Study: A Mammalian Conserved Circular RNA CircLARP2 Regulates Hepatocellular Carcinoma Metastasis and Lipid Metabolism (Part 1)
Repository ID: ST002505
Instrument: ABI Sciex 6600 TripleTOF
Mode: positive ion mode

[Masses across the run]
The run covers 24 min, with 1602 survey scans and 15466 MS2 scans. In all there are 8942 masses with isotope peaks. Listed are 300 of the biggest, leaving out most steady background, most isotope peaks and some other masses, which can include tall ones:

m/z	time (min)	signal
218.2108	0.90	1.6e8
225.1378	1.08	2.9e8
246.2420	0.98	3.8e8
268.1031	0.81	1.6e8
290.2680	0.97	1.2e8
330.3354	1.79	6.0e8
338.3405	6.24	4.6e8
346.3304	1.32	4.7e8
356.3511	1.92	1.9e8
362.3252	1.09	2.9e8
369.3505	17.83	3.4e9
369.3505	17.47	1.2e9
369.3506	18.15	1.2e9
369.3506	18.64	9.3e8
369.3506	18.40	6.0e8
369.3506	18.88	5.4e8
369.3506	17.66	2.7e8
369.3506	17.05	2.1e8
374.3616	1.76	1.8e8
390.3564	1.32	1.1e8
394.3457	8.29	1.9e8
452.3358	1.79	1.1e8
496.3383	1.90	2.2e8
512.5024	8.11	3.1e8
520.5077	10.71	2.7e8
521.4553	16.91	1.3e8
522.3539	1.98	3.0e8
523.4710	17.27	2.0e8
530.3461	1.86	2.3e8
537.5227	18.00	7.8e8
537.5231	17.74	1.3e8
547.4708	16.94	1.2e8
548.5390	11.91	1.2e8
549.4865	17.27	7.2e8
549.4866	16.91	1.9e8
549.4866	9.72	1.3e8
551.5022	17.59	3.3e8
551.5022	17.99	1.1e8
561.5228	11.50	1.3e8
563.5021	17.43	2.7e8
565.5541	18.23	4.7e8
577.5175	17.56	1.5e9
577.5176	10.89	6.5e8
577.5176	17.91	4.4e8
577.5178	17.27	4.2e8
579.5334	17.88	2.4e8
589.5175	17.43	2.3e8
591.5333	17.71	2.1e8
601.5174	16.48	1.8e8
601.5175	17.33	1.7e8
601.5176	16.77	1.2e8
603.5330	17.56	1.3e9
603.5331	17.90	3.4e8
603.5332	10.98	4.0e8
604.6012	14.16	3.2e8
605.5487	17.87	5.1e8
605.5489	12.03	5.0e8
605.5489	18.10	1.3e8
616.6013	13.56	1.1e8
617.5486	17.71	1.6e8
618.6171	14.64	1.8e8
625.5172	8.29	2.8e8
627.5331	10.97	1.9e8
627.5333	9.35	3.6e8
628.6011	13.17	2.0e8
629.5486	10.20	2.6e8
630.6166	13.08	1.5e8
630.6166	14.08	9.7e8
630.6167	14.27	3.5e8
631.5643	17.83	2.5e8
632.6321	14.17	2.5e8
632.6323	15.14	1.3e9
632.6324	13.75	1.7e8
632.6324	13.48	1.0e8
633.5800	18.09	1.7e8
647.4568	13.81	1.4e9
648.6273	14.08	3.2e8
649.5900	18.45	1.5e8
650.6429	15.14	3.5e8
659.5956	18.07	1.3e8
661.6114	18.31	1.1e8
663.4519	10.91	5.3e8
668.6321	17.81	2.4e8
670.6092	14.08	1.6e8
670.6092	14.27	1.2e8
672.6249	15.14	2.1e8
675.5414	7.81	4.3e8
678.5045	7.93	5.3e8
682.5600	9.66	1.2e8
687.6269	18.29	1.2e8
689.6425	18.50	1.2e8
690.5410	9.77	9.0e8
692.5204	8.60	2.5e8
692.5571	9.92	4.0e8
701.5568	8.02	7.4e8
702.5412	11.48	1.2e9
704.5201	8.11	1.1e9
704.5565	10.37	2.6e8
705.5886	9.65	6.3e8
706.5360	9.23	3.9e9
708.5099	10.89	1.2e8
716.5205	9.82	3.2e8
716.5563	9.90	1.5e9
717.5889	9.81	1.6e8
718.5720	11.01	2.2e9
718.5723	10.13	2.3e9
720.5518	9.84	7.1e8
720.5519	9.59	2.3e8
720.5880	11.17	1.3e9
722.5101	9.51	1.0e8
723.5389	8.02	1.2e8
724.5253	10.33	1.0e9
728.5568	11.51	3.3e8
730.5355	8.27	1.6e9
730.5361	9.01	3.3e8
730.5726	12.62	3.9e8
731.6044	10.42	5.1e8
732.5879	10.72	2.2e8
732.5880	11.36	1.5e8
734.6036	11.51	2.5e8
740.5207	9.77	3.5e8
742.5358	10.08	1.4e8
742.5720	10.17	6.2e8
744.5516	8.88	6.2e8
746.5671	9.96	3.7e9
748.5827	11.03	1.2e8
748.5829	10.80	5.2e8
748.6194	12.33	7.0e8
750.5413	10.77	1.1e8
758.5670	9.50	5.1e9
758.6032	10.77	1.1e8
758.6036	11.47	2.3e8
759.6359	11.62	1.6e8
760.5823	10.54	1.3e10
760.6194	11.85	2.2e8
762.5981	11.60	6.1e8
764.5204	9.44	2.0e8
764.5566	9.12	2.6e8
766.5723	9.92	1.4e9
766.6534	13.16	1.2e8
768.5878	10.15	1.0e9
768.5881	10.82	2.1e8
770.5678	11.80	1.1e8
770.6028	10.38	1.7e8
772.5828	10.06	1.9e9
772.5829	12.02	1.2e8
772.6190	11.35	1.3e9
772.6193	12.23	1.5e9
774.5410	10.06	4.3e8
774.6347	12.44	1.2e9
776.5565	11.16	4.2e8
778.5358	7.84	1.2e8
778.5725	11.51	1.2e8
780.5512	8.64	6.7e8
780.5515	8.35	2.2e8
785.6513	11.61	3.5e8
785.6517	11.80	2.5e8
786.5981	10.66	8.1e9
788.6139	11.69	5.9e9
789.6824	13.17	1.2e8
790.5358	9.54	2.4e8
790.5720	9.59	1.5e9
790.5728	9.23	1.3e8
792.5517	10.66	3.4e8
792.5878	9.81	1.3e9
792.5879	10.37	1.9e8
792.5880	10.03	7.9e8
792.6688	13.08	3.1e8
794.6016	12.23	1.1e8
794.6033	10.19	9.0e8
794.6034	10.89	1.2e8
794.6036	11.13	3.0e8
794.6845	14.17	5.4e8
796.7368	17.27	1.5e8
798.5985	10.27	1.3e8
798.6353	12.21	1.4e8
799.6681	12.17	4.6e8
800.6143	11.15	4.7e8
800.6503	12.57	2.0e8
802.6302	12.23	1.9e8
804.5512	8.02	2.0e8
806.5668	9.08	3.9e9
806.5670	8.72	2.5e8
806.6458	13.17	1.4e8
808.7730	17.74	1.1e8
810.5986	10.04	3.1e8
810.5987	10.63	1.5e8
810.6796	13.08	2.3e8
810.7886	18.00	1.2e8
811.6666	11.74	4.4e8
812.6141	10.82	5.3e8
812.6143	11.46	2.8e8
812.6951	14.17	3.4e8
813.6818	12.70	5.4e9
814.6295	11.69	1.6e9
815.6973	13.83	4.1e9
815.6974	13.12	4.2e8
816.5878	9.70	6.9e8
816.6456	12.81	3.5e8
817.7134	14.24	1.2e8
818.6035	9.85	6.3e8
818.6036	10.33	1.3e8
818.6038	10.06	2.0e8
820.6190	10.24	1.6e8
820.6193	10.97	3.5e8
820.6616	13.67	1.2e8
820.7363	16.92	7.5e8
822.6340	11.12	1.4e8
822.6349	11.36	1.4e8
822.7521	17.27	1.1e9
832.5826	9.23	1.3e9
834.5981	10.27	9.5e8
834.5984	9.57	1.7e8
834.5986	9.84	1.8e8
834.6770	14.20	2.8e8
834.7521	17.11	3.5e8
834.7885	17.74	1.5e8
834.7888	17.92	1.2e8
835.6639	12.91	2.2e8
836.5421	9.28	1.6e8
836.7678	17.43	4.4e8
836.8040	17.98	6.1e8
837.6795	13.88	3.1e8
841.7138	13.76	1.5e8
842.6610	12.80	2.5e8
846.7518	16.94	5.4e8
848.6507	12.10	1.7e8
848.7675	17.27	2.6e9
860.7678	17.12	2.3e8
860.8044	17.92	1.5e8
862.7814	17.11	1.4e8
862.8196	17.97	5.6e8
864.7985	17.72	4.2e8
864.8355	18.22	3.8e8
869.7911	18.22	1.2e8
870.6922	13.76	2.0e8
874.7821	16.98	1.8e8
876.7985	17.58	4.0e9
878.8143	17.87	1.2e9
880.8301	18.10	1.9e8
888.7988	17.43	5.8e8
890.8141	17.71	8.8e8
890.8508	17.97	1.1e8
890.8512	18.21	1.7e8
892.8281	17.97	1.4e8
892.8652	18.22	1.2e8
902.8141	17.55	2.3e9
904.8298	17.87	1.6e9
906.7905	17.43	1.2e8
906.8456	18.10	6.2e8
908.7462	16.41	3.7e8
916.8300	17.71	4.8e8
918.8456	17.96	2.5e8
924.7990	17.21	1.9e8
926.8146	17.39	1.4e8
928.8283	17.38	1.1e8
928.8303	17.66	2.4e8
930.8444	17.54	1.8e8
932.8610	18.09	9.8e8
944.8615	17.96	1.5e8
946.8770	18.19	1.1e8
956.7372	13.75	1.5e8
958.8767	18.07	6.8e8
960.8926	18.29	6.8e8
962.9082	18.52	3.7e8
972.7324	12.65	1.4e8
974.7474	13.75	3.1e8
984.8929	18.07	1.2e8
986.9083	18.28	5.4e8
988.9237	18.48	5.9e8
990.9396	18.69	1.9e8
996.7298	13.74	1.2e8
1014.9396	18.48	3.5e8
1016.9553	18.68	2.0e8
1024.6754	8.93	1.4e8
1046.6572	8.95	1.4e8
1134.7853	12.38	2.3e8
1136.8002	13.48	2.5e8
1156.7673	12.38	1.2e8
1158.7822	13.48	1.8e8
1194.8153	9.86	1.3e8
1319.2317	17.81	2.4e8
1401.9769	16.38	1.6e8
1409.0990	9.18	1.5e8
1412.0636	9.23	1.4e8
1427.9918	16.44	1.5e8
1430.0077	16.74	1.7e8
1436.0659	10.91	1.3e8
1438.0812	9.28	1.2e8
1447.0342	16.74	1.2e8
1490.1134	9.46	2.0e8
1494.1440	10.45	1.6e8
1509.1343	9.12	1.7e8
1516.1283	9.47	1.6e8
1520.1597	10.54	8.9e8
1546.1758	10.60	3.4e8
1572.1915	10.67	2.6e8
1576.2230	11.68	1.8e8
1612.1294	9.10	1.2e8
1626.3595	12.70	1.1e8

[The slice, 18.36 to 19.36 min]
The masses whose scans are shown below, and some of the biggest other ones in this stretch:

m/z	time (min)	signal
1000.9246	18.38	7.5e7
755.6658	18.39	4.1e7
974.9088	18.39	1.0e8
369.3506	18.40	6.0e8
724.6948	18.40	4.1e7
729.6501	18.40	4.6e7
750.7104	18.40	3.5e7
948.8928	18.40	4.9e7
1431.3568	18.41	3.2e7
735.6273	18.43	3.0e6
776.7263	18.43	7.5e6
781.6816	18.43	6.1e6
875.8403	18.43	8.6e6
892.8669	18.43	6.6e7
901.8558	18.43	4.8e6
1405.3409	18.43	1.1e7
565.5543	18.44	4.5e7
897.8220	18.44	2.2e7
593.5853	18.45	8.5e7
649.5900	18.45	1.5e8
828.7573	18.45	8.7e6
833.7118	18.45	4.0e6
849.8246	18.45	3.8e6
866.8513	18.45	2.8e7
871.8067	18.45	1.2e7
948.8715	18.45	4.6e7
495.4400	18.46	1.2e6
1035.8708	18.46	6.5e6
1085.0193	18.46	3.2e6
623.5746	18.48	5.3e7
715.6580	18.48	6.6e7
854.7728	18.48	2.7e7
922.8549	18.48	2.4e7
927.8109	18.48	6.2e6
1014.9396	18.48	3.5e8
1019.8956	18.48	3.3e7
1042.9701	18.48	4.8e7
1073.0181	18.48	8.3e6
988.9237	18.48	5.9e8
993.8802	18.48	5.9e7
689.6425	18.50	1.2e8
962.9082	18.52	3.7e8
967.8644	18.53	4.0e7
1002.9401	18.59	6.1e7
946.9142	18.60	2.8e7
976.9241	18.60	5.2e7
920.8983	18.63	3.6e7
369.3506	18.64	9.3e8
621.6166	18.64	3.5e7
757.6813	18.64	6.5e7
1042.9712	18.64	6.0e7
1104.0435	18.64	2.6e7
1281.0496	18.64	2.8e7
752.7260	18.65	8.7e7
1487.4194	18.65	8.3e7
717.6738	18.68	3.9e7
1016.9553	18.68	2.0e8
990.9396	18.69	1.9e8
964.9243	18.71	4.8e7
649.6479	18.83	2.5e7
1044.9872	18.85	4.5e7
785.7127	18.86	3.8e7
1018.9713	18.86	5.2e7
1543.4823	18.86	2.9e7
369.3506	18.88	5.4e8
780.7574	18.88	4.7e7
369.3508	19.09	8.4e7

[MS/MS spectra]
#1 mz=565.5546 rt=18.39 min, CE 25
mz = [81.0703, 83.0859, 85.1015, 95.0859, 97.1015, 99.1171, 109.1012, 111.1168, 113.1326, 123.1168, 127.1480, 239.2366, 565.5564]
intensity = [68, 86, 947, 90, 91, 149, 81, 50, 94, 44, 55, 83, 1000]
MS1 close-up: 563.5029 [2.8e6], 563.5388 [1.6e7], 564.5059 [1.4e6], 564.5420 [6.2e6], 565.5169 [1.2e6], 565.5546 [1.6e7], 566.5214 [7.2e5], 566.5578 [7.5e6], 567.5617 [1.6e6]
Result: Candidate ion formulas, none certain: C37H73O3+ 0.87. Top candidate: [M+H]+ of C37H72O3. Under C37H73O3+: fragments: 239.2366 C16H31O+, 127.1480 C9H19+, 123.1168 C9H15+, 113.1326 C8H17+, 111.1168 C8H15+, 109.1012 C8H13+, 99.1171 C7H15+, 97.1015 C7H13+, 95.0859 C7H11+, 85.1015 C6H13+, 83.0859 C6H11+, 81.0703 C6H9+.

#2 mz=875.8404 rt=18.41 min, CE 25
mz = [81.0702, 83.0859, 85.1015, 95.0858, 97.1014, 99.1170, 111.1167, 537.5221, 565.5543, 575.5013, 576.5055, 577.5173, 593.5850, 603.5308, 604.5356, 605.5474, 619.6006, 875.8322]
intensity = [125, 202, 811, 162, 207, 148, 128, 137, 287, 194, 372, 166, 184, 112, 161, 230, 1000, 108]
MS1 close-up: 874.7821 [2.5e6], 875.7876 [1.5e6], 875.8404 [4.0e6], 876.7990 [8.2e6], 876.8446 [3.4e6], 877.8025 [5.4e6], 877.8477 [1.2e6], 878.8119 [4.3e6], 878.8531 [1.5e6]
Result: Best ion formula, uncertain: C57H111O5+.
Peak assignments: 619.6006 C41H79O3+ | 565.5543 C37H73O3+ | 111.1167 C8H15+ | 99.1170 C7H15+ | 97.1014 C7H13+ | 95.0858 C7H11+ | 85.1015 C6H13+ | 83.0859 C6H11+ | 81.0702 C6H9+

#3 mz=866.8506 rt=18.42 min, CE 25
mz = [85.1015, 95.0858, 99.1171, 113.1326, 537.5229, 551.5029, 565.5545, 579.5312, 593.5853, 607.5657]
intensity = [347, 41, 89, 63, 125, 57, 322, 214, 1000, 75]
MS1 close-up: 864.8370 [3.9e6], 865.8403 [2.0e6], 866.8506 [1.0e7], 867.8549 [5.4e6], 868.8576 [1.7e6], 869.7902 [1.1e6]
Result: Best ion formula, uncertain: C55H112NO5+.
Peak assignments: 593.5853 C39H77O3+ | 565.5545 C37H73O3+ | 537.5229 C35H69O3+ | 113.1326 C8H17+ | 99.1171 C7H15+ | 95.0858 C7H11+ | 85.1015 C6H13+

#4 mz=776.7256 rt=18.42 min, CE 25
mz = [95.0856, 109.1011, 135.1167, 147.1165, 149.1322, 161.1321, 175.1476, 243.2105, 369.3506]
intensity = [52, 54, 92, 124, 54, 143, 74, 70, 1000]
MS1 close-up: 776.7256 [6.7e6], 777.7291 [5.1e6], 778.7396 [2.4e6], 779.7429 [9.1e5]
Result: A weak lead: CE 26:3, C53H90O2, [M+NH4]+.
Peak assignments: 369.3506 C27H45+ | 243.2105 C18H27+ | 175.1476 C13H19+ | 161.1321 C12H17+ | 149.1322 C11H17+ | 147.1165 C11H15+ | 135.1167 C10H15+ | 109.1011 C8H13+ | 95.0856 C7H11+

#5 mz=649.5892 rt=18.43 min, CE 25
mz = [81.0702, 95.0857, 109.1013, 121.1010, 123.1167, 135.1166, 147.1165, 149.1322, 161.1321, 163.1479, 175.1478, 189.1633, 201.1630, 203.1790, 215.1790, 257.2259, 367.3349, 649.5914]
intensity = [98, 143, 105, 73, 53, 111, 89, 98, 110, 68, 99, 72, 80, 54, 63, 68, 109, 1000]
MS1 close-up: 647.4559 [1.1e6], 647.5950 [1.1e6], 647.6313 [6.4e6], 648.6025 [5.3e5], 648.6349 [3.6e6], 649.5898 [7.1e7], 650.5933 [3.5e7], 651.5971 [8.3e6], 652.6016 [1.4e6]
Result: Best ion formula, uncertain: C45H77O2+.
Peak assignments: 649.5914 C45H77O2+ (precursor) | 367.3349 C27H43+ | 257.2259 C19H29+ | 215.1790 C16H23+ | 203.1790 C15H23+ | 201.1630 C15H21+ | 189.1633 C14H21+ | 175.1478 C13H19+ | 163.1479 C12H19+ | 161.1321 C12H17+ | 149.1322 C11H17+ | 147.1165 C11H15+ | 135.1166 C10H15+ | 123.1167 C9H15+ | 121.1010 C9H13+ | 109.1013 C8H13+ | 95.0857 C7H11+ | 81.0702 C6H9+

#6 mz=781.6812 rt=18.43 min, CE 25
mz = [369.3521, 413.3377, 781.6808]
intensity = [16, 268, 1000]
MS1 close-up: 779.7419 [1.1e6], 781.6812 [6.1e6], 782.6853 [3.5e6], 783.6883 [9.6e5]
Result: Elutes with scan 4, and together they fit one molecule, C53H90O2, as [M+NH4]+ there and [M+Na]+ here. The ion is then C53H90NaO2+.

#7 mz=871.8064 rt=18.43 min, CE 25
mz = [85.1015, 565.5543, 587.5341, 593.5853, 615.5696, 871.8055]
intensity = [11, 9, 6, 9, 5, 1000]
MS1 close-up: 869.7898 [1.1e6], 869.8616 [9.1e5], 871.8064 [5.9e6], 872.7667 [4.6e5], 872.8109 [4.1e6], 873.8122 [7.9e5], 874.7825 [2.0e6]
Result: Elutes with scan 3, and together they fit one molecule, C55H108O5, as [M+NH4]+ there and [M+Na]+ here. That would make the ion C55H108NaO5+.
Peak assignments: 871.8055 C55H108NaO5+ (precursor) | 615.5696 C39H76NaO3+ | 593.5853 C39H77O3+ | 565.5543 C37H73O3+ | 85.1015 C6H13+

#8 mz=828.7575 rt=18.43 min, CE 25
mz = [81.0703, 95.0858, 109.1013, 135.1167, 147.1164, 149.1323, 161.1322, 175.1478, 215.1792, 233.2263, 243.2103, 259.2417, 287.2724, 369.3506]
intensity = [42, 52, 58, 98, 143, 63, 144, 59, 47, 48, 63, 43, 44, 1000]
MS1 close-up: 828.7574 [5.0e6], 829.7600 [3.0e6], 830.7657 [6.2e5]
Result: Lipid CE 30:5 (C57H94O2, [M+NH4]+); chains and positions are not fixed.
Peak assignments: 369.3506 C27H45+ | 259.2417 C19H31+ | 243.2103 C18H27+ | 233.2263 C17H29+ | 215.1792 C16H23+ | 175.1478 C13H19+ | 161.1322 C12H17+ | 149.1323 C11H17+ | 147.1164 C11H15+ | 135.1167 C10H15+ | 109.1013 C8H13+ | 95.0858 C7H11+ | 81.0703 C6H9+

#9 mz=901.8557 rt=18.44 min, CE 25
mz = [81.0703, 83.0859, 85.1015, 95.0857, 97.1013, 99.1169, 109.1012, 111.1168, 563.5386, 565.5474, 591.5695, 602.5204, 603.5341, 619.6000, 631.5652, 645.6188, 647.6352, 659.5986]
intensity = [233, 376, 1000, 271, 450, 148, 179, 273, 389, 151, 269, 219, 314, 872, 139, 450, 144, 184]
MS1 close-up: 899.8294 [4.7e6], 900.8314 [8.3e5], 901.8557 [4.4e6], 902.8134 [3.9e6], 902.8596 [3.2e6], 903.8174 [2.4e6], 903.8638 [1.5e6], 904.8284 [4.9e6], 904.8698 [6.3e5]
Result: Best ion formula, uncertain: C59H113O5+.
Peak assignments: 659.5986 C43H79O4+ | 647.6352 C43H83O3+ | 645.6188 C43H81O3+ | 631.5652 C41H75O4+ | 603.5341 C39H71O4+ | 591.5695 C39H75O3+ | 563.5386 C37H71O3+ | 111.1168 C8H15+ | 109.1012 C8H13+ | 99.1169 C7H15+ | 97.1013 C7H13+ | 95.0857 C7H11+ | 85.1015 C6H13+ | 83.0859 C6H11+ | 81.0703 C6H9+

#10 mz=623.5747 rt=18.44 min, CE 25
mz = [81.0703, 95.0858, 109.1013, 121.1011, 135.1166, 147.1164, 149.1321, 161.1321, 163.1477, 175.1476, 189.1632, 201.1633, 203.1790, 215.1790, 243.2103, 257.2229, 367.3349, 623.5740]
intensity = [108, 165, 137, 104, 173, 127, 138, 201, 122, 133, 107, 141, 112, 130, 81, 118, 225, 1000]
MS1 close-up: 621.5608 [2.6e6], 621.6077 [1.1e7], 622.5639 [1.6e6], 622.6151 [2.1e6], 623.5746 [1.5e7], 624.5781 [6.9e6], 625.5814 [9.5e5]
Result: Best ion formula, uncertain: C43H75O2+.
Peak assignments: 623.5740 C43H75O2+ (precursor) | 367.3349 C27H43+ | 243.2103 C18H27+ | 215.1790 C16H23+ | 203.1790 C15H23+ | 201.1633 C15H21+ | 189.1632 C14H21+ | 175.1476 C13H19+ | 163.1477 C12H19+ | 161.1321 C12H17+ | 149.1321 C11H17+ | 147.1164 C11H15+ | 135.1166 C10H15+ | 121.1011 C9H13+ | 109.1013 C8H13+ | 95.0858 C7H11+ | 81.0703 C6H9+

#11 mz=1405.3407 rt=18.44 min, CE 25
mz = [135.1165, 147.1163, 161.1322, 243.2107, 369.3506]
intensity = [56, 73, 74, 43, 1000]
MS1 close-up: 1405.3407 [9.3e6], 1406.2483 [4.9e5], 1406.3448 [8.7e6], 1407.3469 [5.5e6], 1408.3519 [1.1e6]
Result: Fragments with one fitting formula: 161.1322 C12H17+, 135.1165 C10H15+.

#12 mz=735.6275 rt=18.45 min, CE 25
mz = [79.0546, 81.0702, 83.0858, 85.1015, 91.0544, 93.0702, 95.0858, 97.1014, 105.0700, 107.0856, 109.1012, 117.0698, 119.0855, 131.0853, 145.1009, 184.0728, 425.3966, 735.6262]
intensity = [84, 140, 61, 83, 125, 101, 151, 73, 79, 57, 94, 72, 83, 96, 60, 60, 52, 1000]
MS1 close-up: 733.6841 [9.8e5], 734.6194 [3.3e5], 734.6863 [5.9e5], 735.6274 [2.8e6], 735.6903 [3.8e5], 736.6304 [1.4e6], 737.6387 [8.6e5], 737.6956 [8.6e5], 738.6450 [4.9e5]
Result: Fragments with one fitting formula: 145.1009 C11H13+, 131.0853 C10H11+, 119.0855 C9H11+, 117.0698 C9H9+, 109.1012 C8H13+, 107.0856 C8H11+, 105.0700 C8H9+, 97.1014 C7H13+, 95.0858 C7H11+, 93.0702 C7H9+, 91.0544 C7H7+, 85.1015 C6H13+, 83.0858 C6H11+, 81.0702 C6H9+, 79.0546 C6H7+.

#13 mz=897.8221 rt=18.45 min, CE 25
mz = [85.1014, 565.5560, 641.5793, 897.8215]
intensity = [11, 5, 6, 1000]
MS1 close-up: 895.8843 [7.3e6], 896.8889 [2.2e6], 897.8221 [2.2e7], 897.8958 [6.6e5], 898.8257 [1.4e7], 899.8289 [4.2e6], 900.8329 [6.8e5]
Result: Appears at about the same time as scan 2, and together they fit one molecule, C57H110O5, as [M+H]+ there and [M+Na]+ here. That would make the ion C57H110NaO5+.
Peak assignments: 897.8215 C57H110NaO5+ (precursor) | 565.5560 C37H73O3+ | 85.1014 C6H13+

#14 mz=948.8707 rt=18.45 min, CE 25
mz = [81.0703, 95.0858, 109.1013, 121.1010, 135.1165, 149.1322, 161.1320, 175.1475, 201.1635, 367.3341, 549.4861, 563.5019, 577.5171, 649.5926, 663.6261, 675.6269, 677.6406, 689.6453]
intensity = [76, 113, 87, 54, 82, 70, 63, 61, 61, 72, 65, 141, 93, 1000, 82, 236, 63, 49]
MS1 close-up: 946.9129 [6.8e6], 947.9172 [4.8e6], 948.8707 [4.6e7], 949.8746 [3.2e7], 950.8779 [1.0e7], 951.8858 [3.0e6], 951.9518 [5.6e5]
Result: Fragments with one fitting formula: 149.1322 C11H17+, 135.1165 C10H15+, 121.1010 C9H13+, 109.1013 C8H13+, 95.0858 C7H11+, 81.0703 C6H9+.

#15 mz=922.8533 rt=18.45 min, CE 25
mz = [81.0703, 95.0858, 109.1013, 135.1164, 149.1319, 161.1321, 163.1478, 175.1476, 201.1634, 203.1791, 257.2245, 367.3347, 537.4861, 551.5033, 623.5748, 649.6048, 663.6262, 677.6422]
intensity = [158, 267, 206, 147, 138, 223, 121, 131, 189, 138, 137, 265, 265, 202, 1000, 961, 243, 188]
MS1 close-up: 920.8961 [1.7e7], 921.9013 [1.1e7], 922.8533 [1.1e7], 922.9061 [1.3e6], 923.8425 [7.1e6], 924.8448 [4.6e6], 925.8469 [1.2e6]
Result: Fragments with one fitting formula: 163.1478 C12H19+, 161.1321 C12H17+, 135.1164 C10H15+, 109.1013 C8H13+, 95.0858 C7H11+, 81.0703 C6H9+.

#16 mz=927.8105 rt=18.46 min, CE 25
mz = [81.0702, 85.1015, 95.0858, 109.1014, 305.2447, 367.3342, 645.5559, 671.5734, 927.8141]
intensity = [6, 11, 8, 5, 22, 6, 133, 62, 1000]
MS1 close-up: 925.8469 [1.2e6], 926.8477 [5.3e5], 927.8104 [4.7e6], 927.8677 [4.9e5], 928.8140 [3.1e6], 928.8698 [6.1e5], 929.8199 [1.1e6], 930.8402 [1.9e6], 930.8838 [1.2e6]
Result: Fragments with one fitting formula: 95.0858 C7H11+, 85.1015 C6H13+.

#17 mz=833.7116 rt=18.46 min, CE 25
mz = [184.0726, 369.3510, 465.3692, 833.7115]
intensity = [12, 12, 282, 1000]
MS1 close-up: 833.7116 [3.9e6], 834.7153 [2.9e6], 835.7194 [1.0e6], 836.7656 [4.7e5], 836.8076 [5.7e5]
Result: Appears at about the same time as scan 8, and together they fit one molecule, C57H94O2, as [M+NH4]+ there and [M+Na]+ here. Likely the lipid CE 30:5 (C57H94O2, [M+Na]+). This ion alone may not settle the call.
Peak assignments: 833.7115 C57H94NaO2+ (precursor) | 465.3692 C30H50NaO2+ | 369.3510 C27H45+

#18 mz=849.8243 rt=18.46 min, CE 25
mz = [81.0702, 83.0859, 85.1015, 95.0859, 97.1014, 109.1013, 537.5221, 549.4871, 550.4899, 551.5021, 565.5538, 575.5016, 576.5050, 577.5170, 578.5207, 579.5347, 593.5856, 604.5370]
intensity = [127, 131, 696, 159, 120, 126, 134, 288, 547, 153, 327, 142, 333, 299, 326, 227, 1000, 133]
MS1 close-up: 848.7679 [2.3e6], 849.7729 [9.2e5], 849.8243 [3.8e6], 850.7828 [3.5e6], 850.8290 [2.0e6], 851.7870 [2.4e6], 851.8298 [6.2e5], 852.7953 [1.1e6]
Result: Appears at about the same time as scan 3, and together they fit one molecule, C55H108O5, as [M+NH4]+ there and [M+H]+ here. The ion is then C55H109O5+.
Peak assignments: 593.5856 C39H77O3+ | 579.5347 C37H71O4+ | 551.5021 C35H67O4+ | 109.1013 C8H13+ | 97.1014 C7H13+ | 95.0859 C7H11+ | 85.1015 C6H13+ | 83.0859 C6H11+ | 81.0702 C6H9+

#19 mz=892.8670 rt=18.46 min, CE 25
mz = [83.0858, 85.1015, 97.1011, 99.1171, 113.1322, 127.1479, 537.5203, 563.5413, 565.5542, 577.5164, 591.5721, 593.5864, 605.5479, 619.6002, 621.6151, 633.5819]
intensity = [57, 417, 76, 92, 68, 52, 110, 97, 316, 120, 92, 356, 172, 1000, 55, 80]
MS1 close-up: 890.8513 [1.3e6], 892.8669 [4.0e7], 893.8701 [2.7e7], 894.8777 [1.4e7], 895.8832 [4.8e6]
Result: Comes out with scan 2, and the two masses fit one molecule, C57H110O5, as [M+H]+ there and [M+NH4]+ here. That would make the ion C57H114NO5+.

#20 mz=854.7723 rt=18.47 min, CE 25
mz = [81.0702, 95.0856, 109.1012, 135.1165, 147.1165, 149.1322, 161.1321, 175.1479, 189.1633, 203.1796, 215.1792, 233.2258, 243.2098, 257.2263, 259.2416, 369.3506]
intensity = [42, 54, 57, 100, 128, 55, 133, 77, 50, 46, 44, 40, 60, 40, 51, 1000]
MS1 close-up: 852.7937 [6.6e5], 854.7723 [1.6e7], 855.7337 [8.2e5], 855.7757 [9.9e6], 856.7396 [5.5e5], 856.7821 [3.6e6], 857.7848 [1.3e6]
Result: A weak lead: CE 32:6, C59H96O2, [M+NH4]+.
Peak assignments: 369.3506 C27H45+ | 259.2416 C19H31+ | 257.2263 C19H29+ | 233.2258 C17H29+ | 215.1792 C16H23+ | 203.1796 C15H23+ | 189.1633 C14H21+ | 175.1479 C13H19+ | 161.1321 C12H17+ | 149.1322 C11H17+ | 147.1165 C11H15+ | 135.1165 C10H15+ | 109.1012 C8H13+ | 95.0856 C7H11+ | 81.0702 C6H9+

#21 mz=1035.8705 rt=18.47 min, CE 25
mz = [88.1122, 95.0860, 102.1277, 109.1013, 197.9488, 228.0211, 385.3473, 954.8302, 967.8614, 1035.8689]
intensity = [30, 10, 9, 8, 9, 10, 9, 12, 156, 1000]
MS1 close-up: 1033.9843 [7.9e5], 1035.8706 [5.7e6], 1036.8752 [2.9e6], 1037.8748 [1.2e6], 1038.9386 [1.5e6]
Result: Ion formula C65H120KO6+; adduct and structure open. This ion alone may not settle the call.

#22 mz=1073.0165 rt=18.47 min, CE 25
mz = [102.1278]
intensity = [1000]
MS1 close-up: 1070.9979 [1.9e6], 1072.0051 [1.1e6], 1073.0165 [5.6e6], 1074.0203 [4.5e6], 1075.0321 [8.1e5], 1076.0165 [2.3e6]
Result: Best ion formula, uncertain: C69H134NO6+.

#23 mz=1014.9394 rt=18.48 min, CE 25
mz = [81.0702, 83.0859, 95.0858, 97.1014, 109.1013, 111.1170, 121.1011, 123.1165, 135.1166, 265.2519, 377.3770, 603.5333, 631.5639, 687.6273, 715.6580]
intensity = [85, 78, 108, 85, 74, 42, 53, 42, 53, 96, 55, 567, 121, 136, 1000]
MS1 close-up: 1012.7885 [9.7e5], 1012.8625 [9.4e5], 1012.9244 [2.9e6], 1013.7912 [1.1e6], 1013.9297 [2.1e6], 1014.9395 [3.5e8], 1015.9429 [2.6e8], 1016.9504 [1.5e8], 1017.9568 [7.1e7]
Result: Appears at about the same time as scan 21, and together they fit one molecule, C65H120O6, as [M+K]+ there and [M+NH4]+ here. Lipid: TG 62:3 (C65H120O6, [M+NH4]+).
Peak assignments: 715.6580 C47H87O4+ | 687.6273 C45H83O4+ | 603.5333 C39H71O4+ | 377.3770 C26H49O+ | 265.2519 C18H33O+ | 135.1166 C10H15+ | 123.1165 C9H15+ | 121.1011 C9H13+ | 111.1170 C8H15+ | 109.1013 C8H13+ | 97.1014 C7H13+ | 95.0858 C7H11+ | 83.0859 C6H11+ | 81.0702 C6H9+

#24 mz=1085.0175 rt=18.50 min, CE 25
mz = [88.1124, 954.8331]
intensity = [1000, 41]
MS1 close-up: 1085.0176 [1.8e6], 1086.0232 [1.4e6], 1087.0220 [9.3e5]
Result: Best ion formula, uncertain: C70H134NO6+.

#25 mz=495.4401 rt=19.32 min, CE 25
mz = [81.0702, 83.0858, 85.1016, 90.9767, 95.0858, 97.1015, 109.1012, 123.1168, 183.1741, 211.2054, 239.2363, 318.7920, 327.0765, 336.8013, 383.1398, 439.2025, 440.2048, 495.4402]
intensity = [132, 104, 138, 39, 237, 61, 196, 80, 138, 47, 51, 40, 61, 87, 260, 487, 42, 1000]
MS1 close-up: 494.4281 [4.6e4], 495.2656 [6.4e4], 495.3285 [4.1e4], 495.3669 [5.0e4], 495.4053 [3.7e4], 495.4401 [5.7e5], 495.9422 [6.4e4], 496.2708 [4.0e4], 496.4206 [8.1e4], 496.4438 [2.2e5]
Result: Best ion formula, uncertain: C31H59O4+. May be an in-source fragment.
Peak assignments: 495.4402 C31H59O4+ (precursor) | 239.2363 C16H31O+ | 211.2054 C14H27O+ | 183.1741 C12H23O+ | 123.1168 C9H15+ | 109.1012 C8H13+ | 97.1015 C7H13+ | 95.0858 C7H11+ | 85.1016 C6H13+ | 83.0858 C6H11+ | 81.0702 C6H9+

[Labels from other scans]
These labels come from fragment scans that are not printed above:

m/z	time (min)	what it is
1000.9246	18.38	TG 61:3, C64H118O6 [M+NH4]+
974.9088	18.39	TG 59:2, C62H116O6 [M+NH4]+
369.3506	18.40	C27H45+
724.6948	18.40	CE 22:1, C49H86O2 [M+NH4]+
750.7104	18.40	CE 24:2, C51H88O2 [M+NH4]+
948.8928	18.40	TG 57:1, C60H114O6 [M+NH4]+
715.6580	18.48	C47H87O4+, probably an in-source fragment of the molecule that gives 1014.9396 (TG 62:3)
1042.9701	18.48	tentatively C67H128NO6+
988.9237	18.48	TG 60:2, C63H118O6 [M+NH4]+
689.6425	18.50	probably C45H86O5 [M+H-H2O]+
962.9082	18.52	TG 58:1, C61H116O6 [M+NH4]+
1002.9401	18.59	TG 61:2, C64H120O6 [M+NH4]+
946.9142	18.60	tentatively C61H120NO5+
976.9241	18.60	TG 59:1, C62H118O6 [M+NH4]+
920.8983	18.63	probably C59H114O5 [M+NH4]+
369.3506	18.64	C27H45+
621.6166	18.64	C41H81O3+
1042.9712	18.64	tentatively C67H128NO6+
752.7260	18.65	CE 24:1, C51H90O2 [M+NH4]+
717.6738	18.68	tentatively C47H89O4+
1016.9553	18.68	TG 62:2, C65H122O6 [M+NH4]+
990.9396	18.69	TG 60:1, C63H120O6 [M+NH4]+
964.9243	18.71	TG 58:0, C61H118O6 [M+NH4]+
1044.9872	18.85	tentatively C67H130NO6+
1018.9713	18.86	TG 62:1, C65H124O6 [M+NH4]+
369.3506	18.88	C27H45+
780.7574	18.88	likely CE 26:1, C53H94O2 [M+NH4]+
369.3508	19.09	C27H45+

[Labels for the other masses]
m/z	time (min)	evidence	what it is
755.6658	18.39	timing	probably [M+Na]+ of the molecule that gives 750.7104 (CE 24:2)
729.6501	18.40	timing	probably [M+Na]+ of the molecule that gives 724.6948 (CE 22:1)
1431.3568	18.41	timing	probably [2M+NH4]+ of the molecule that gives 724.6948 (CE 22:1)
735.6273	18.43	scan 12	unlabelled
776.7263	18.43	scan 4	tentatively CE 26:3, C53H90O2 [M+NH4]+
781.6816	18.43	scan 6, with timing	probably [M+Na]+ of the molecule that gives 776.7263 (tentatively CE 26:3)
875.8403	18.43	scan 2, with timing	probably [M+H]+ of the molecule that gives 892.8669 (C57H110O5)
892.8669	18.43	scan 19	probably C57H114NO5+, which with 875.8403, 897.8220, 565.5543 and 593.5853 fits [M+NH4]+ of C57H110O5
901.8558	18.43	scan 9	tentatively C59H113O5+
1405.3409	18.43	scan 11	unlabelled
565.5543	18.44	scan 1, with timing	probably an in-source fragment of the molecule that gives 892.8669 (C57H110O5)
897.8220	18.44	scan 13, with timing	probably [M+Na]+ of the molecule that gives 892.8669 (C57H110O5)
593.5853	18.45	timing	probably an in-source fragment of the molecule that gives 892.8669 (C57H110O5)
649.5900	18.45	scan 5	tentatively C45H77O2+
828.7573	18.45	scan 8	CE 30:5, C57H94O2 [M+NH4]+
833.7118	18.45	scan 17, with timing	probably [M+Na]+ of the molecule that gives 828.7573 (CE 30:5)
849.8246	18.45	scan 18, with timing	probably [M+H]+ of the molecule that gives 866.8513 (tentatively C55H108O5)
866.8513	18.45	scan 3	tentatively C55H112NO5+, which with 849.8246 and 871.8067 fits [M+NH4]+ of C55H108O5
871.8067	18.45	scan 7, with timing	probably [M+Na]+ of the molecule that gives 866.8513 (tentatively C55H108O5)
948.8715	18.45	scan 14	unlabelled
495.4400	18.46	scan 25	tentatively C31H59O4+
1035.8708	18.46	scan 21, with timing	probably [M+K]+ of the molecule that gives 1014.9396 (TG 62:3)
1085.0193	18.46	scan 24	tentatively C70H134NO6+
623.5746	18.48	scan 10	tentatively C43H75O2+
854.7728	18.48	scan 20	tentatively CE 32:6, C59H96O2 [M+NH4]+
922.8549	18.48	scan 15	unlabelled
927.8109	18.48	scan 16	unlabelled
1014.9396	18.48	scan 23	TG 62:3, C65H120O6 [M+NH4]+
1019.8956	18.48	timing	probably [M+Na]+ of the molecule that gives 1014.9396 (TG 62:3)
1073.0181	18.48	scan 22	tentatively C69H134NO6+
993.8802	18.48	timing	probably [M+Na]+ of the molecule that gives 988.9237 (TG 60:2)
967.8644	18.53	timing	probably [M+Na]+ of the molecule that gives 962.9082 (TG 58:1)
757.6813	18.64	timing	probably [M+Na]+ of the molecule that gives 752.7260 (CE 24:1)
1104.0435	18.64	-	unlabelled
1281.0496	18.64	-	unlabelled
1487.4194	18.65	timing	probably [2M+NH4]+ of the molecule that gives 752.7260 (CE 24:1)
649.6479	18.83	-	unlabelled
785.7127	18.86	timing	probably [M+Na]+ of the molecule that gives 780.7574 (likely CE 26:1)
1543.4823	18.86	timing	probably [2M+NH4]+ of the molecule that gives 780.7574 (likely CE 26:1)

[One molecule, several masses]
- At 18.40 min, 3 masses probably come from one molecule, CE 22:1 (C49H86O2): 724.6948 [M+NH4]+, 729.6501 [M+Na]+ and 1431.3568 [2M+NH4]+.
- At 18.40 min, 2 masses probably come from one molecule, CE 24:2 (C51H88O2): 750.7104 [M+NH4]+ and 755.6658 [M+Na]+.
- At 18.43 min, 2 masses probably come from one molecule, tentatively CE 26:3 (C53H90O2): 776.7263 [M+NH4]+ and 781.6816 [M+Na]+.
- At 18.43 min, 5 masses probably come from one molecule, C57H110O5: 892.8669 [M+NH4]+, 875.8403 [M+H]+, 897.8220 [M+Na]+, 565.5543 fragment and 593.5853 fragment.
- At 18.45 min, 2 masses probably come from one molecule, CE 30:5 (C57H94O2): 828.7573 [M+NH4]+ and 833.7118 [M+Na]+.
- At 18.45 min, 3 masses probably come from one molecule, C55H108O5: 866.8513 [M+NH4]+, 849.8246 [M+H]+ and 871.8067 [M+Na]+.
- At 18.48 min, 4 masses probably come from one molecule, TG 62:3 (C65H120O6): 1014.9396 [M+NH4]+, 1019.8956 [M+Na]+, 1035.8708 [M+K]+ and 715.6580 fragment.
- At 18.48 min, 2 masses probably come from one molecule, TG 60:2 (C63H118O6): 988.9237 [M+NH4]+ and 993.8802 [M+Na]+.
- At 18.52 min, 2 masses probably come from one molecule, TG 58:1 (C61H116O6): 962.9082 [M+NH4]+ and 967.8644 [M+Na]+.
- At 18.65 min, 3 masses probably come from one molecule, CE 24:1 (C51H90O2): 752.7260 [M+NH4]+, 757.6813 [M+Na]+ and 1487.4194 [2M+NH4]+.
- At 18.88 min, 3 masses probably come from one molecule, likely CE 26:1 (C53H94O2): 780.7574 [M+NH4]+, 785.7127 [M+Na]+ and 1543.4823 [2M+NH4]+.